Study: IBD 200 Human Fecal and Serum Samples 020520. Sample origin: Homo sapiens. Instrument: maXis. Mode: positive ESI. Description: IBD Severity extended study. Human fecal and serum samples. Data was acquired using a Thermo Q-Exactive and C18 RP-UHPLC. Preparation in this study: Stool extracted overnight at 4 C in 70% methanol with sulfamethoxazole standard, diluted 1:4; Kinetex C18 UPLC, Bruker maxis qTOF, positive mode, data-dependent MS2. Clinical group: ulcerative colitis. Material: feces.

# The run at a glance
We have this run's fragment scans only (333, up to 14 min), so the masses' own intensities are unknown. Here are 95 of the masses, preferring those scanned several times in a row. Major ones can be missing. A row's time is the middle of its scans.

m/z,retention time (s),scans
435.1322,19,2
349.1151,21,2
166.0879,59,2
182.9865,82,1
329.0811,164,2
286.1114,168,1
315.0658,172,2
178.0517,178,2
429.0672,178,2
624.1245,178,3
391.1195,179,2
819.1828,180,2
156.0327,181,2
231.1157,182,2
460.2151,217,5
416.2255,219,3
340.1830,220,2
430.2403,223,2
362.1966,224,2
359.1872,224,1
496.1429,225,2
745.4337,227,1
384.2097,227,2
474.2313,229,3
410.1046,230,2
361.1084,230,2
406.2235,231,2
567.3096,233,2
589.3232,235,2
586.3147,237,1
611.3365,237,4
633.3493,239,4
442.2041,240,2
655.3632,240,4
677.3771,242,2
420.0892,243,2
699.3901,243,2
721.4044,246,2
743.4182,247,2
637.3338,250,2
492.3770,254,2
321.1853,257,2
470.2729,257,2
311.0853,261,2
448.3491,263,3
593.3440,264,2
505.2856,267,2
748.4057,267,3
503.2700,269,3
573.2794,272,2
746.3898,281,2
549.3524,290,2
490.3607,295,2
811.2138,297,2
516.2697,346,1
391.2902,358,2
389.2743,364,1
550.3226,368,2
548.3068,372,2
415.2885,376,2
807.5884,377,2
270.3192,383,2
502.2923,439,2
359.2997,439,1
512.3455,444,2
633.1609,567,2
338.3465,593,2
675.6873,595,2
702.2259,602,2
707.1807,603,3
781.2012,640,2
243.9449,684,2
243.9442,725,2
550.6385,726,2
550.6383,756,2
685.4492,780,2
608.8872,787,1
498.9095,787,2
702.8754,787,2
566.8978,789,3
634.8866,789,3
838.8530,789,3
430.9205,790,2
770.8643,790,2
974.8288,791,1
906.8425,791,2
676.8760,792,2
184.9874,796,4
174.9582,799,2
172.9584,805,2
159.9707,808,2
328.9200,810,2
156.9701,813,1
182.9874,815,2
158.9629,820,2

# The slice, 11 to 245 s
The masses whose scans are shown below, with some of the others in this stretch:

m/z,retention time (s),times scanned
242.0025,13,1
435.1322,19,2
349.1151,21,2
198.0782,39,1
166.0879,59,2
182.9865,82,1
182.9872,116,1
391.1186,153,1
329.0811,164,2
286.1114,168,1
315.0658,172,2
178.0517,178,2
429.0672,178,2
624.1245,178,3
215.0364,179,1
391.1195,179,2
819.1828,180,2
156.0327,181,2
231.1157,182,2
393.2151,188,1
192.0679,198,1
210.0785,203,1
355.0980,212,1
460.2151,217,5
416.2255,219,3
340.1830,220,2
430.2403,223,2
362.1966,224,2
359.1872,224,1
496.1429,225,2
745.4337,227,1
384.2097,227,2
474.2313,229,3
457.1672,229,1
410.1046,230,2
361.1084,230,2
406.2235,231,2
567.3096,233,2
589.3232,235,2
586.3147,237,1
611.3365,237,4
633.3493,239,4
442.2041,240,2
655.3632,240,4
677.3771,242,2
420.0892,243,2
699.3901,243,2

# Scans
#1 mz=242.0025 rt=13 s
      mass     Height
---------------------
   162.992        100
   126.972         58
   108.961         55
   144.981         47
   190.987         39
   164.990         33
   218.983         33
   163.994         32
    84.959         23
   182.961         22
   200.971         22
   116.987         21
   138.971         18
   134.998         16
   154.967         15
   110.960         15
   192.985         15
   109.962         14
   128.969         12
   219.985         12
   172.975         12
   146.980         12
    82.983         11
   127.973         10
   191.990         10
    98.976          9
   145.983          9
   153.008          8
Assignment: Likely inorganic or metal-containing ion.

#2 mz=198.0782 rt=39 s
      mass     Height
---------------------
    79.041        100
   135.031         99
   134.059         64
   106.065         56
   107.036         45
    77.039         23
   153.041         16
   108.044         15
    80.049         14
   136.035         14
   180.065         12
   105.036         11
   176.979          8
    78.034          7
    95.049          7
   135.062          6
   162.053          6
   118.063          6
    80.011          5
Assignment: Tentatively 2-hydroxy-5-(2-hydroxyethylamino)benzoic acid, O=C(O)c1cc(NCCO)ccc1O (C9H11NO4, [M+H]+). Likely class: Benzene and substituted derivatives.
Ranked candidates for C9H11NO4 [M+H]+: 67% 2-hydroxy-5-(2-hydroxyethylamino)benzoic acid, O=C(O)c1cc(NCCO)ccc1O | 33% something else
Annotated peaks: 77.039 C6H5+ | 78.034 C5H4N+ | 80.011 C4H2NO+ | 80.049 C5H6N+ | 95.049 C6H7O+ | 106.065 C7H8N+ | 108.044 C6H6NO+ | 134.059 C8H8NO+ | 162.053 C9H8NO2+ | 180.065 C9H10NO3+

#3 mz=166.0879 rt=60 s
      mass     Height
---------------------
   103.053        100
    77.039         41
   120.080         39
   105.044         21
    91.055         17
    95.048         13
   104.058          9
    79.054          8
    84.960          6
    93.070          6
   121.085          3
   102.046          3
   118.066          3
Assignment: Tentatively Phenylalanine, NC(Cc1ccccc1)C(=O)O (C9H11NO2, [M+H]+).
Ranked candidates for C9H11NO2 [M+H]+: 66% Phenylalanine, NC(Cc1ccccc1)C(=O)O | 34% something else
Annotated peaks: 77.039 C6H5+ | 79.054 C6H7+ | 91.055 C7H7+ | 93.070 C7H9+ | 95.048 C6H7O+ | 103.053 C8H7+ | 120.080 C8H10N+

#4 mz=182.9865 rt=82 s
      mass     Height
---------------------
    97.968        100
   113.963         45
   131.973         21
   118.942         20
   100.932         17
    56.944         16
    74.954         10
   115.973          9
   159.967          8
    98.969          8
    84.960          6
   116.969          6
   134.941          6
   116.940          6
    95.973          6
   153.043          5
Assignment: Likely inorganic or metal-containing ion.

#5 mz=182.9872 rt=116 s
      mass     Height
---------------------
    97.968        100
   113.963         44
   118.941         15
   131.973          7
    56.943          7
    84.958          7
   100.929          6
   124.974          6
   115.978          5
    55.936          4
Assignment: Likely inorganic or metal-containing ion.

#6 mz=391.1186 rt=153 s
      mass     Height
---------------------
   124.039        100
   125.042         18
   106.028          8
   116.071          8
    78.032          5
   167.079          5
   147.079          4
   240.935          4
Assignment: [M+H]+ of C18H18N2O8; a weak lead is O=C(OC1C(O)C(O)C(OC(=O)c2cccnc2)C(O)C1O)c1cccnc1 or something close to it. Likely class: Pyridines and derivatives.
Ranked candidates for C18H18N2O8 [M+H]+: 22% O=C(OC1C(O)C(O)C(OC(=O)c2cccnc2)C(O)C1O)c1cccnc1 | 5% O=C(OCC1OC(OC(=O)c2cccnc2)C(O)C(O)C1O)c1cccnc1 (in silico) | 73% something else
Annotated peaks: 78.032 C5H4N+ | 106.028 C6H4NO+ | 116.071 C5H10NO2+ | 124.039 C6H6NO2+ | 147.079 C10H11O+

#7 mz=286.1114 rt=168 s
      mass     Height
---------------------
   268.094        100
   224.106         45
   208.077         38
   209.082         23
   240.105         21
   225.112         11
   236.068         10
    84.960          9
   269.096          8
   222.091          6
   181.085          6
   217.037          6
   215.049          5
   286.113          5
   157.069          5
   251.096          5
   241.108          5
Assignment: Likely calcium adduct ion: CaC15H20NO2+.

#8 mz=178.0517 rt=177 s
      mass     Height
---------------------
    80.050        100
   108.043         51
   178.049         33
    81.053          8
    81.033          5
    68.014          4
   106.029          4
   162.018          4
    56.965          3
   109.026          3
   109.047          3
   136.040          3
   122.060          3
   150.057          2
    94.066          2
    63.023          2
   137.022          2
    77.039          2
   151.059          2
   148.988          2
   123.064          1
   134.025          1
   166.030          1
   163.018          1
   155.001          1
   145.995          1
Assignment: Ion C9H8NO3+, likely [M+H]+ of C9H7NO3; structure open.
Ranked candidates: 17% N-Acetyl Mesalazine, CC(=O)Nc1ccc(O)c(C(=O)O)c1 as [M+H-H2O]+ | 6% 4-acetamidosalicylic acid, CC(=O)Nc1ccc(C(=O)O)c(O)c1 as [M+H-H2O]+ | 4% 4-(furan-2-ylmethylidene)-2-methyl-1,3-oxazol-5-one, CC1=NC(=Cc2ccco2)C(=O)O1 as [M+H]+ | 4% 4-(furan-3-ylmethylidene)-2-methyl-1,3-oxazol-5-one, CC1=NC(=Cc2ccoc2)C(=O)O1 as [M+H]+ | 69% something else
Annotated peaks: 68.014 C3H2NO+ | 80.050 C5H6N+ | 81.033 C5H5O+ | 106.029 C6H4NO+ | 108.043 C6H6NO+ | 178.049 precursor

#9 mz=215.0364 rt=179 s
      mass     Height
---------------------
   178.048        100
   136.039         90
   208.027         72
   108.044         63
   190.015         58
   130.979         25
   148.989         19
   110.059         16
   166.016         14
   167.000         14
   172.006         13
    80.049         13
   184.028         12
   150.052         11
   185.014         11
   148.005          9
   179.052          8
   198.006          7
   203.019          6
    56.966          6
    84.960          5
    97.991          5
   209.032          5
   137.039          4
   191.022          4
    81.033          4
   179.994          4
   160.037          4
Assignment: Likely calcium adduct ion: CaC8H14NOCl+.

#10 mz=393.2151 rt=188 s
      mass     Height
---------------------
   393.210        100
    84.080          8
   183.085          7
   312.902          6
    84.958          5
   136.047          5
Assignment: [M+H]+ of C19H28N4O5; a weak lead is Leu-Asn-Phe, CC(C)CC(N)C(=O)NC(CC(N)=O)C(=O)NC(Cc1ccccc1)C(=O)O or something close to it. Likely class: Polypeptides. This scan alone may not settle the call.
Annotated peaks: 84.080 C5H10N+ | 393.210 precursor

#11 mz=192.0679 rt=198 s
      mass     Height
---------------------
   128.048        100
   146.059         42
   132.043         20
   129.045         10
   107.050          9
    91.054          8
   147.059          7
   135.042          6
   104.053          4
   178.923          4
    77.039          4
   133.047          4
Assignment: Likely calcium adduct ion: CaC7H12N4+.

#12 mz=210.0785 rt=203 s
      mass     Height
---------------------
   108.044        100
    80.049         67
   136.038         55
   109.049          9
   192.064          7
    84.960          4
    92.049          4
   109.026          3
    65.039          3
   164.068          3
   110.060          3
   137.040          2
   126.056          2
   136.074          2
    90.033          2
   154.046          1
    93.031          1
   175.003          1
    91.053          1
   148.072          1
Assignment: Tentatively 2-hydroxy-5-(propanoylamino)benzoic acid, CCC(=O)Nc1ccc(O)c(C(=O)O)c1 (C10H11NO4, [M+H]+). Likely class: Benzene and substituted derivatives.
Ranked candidates for C10H11NO4 [M+H]+: 62% 2-hydroxy-5-(propanoylamino)benzoic acid, CCC(=O)Nc1ccc(O)c(C(=O)O)c1 | 38% something else
Annotated peaks: 80.049 C5H6N+ | 92.049 C6H6N+ | 108.044 C6H6NO+ | 136.038 C7H6NO2+ | 192.064 C10H10NO3+

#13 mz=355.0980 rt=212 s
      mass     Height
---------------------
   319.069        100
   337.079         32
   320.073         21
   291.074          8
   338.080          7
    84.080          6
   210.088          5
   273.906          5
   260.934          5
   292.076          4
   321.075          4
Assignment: Tentative composition C18H15N2O6+.
Annotated peaks: 291.074 C17H11N2O3+ | 319.069 C18H11N2O4+ | 337.079 C18H13N2O5+

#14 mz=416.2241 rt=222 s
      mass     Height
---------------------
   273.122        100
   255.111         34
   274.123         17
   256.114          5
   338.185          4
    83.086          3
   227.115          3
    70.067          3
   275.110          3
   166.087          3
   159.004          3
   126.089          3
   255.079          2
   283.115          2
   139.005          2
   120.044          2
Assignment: Tentative composition C22H30N3O5+.
Annotated peaks: 255.111 C15H15N2O2+ | 273.122 C15H17N2O3+

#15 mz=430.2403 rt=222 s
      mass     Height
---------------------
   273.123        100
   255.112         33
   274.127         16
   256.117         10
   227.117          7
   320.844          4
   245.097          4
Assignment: Ion C23H32N3O5+, likely [M+H]+ of C23H31N3O5; structure open.
Annotated peaks: 227.117 C14H15N2O+ | 255.112 C15H15N2O2+ | 273.123 C15H17N2O3+

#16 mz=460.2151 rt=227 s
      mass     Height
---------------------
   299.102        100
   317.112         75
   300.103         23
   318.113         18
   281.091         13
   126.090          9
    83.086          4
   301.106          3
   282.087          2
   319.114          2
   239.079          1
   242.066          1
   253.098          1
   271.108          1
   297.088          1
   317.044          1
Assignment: Tentative composition C23H30N3O7+.
Annotated peaks: 83.086 C6H11+ | 126.090 C7H12NO+ | 281.091 C16H13N2O3+ | 299.102 C16H15N2O4+ | 317.112 C16H17N2O5+

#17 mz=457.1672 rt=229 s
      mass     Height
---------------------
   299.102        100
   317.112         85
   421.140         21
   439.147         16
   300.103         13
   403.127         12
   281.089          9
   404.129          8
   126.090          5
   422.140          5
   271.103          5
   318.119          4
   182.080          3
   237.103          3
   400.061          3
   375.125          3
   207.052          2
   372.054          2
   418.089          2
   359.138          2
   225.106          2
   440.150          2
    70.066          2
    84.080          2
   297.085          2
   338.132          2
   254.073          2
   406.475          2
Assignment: Tentative composition C23H25N2O8+.
Annotated peaks: 126.090 C7H12NO+ | 299.102 C16H15N2O4+ | 317.112 C16H17N2O5+ | 403.127 C23H19N2O5+ | 404.129 C20H22NO8+ | 421.140 C23H21N2O6+ | 439.147 C23H23N2O7+

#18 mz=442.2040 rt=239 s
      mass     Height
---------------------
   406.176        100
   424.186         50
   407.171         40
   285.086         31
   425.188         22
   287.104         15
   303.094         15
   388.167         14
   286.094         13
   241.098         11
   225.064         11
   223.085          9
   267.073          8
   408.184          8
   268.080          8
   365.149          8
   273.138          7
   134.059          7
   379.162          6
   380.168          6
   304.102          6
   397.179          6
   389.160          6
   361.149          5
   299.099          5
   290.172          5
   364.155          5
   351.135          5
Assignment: Ion C23H28N3O6+, likely [M+H]+ of C23H27N3O6; structure open.
Annotated peaks: 134.059 C8H8NO+ | 223.085 C14H11N2O+ | 225.064 C13H9N2O2+ | 268.080 C12H14NO6+ | 273.138 C19H17N2+ | 285.086 C15H13N2O4+ | 299.099 C16H15N2O4+ | 303.094 C15H15N2O5+ | 351.135 C20H19N2O4+ | 364.155 C22H22NO4+ | 365.149 C21H21N2O4+ | 379.162 C22H23N2O4+ | 388.167 C23H22N3O3+ | 397.179 C22H25N2O5+ | 406.176 C23H24N3O4+ | 424.186 C23H26N3O5+

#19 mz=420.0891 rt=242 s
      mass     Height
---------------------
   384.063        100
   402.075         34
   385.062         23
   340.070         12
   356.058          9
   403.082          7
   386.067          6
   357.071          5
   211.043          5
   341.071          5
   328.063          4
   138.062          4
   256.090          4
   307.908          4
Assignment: Ion C21H14N3O7+, likely [M+H]+ of C21H13N3O7; structure open.
Annotated peaks: 402.075 C21H12N3O6+

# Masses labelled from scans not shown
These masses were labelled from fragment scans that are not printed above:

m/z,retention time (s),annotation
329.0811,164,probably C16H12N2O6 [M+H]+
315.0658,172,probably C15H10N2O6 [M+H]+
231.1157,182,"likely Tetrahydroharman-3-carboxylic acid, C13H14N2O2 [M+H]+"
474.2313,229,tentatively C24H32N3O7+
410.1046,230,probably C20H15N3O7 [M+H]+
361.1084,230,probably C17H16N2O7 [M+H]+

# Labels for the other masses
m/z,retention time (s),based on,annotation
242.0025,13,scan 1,probably an inorganic or metal-containing ion
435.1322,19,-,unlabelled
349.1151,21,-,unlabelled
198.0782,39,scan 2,"tentatively 2-hydroxy-5-(2-hydroxyethylamino)benzoic acid, C9H11NO4 [M+H]+"
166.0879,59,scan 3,"tentatively Phenylalanine, C9H11NO2 [M+H]+"
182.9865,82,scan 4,probably an inorganic or metal-containing ion
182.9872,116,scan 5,probably an inorganic or metal-containing ion
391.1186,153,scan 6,"tentatively O=C(OC1C(O)C(O)C(OC(=O)c2cccnc2)C(O)C1O)c1cccnc1 or an isomer, C18H18N2O8 [M+H]+"
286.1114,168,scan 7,probably a calcium adduct ion
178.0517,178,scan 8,probably C9H7NO3 [M+H]+
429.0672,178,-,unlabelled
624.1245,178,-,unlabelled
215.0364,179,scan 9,probably a calcium adduct ion
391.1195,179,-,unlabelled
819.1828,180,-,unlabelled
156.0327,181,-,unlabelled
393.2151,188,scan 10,"tentatively Leu-Asn-Phe or an isomer, C19H28N4O5 [M+H]+"
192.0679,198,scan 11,probably a calcium adduct ion
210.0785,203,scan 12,"tentatively 2-hydroxy-5-(propanoylamino)benzoic acid, C10H11NO4 [M+H]+"
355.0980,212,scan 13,tentatively C18H15N2O6+
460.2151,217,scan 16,tentatively C23H30N3O7+
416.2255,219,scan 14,tentatively C22H30N3O5+
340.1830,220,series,"likely an ethoxylated polymer, one of a series 44.026 Da apart in neutral mass"
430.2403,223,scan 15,probably C23H31N3O5 [M+H]+
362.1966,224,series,"likely an ethoxylated polymer, one of a series 44.026 Da apart in neutral mass"
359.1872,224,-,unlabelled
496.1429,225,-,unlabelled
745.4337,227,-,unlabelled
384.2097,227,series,"likely an ethoxylated polymer, one of a series 44.026 Da apart in neutral mass"
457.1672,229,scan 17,tentatively C23H25N2O8+
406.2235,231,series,"likely an ethoxylated polymer, one of a series 44.026 Da apart in neutral mass"
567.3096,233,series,"likely an ethoxylated polymer, one of a series 44.026 Da apart in neutral mass"
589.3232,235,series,"likely an ethoxylated polymer, one of a series 44.026 Da apart in neutral mass"
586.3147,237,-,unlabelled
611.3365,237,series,"likely an ethoxylated polymer, one of a series 44.026 Da apart in neutral mass"
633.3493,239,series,"likely an ethoxylated polymer, one of a series 44.026 Da apart in neutral mass"
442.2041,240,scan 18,probably C23H27N3O6 [M+H]+
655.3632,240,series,"likely an ethoxylated polymer, one of a series 44.026 Da apart in neutral mass"
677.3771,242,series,"likely an ethoxylated polymer, one of a series 44.026 Da apart in neutral mass"
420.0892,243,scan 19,probably C21H13N3O7 [M+H]+
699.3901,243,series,"likely an ethoxylated polymer, one of a series 44.026 Da apart in neutral mass"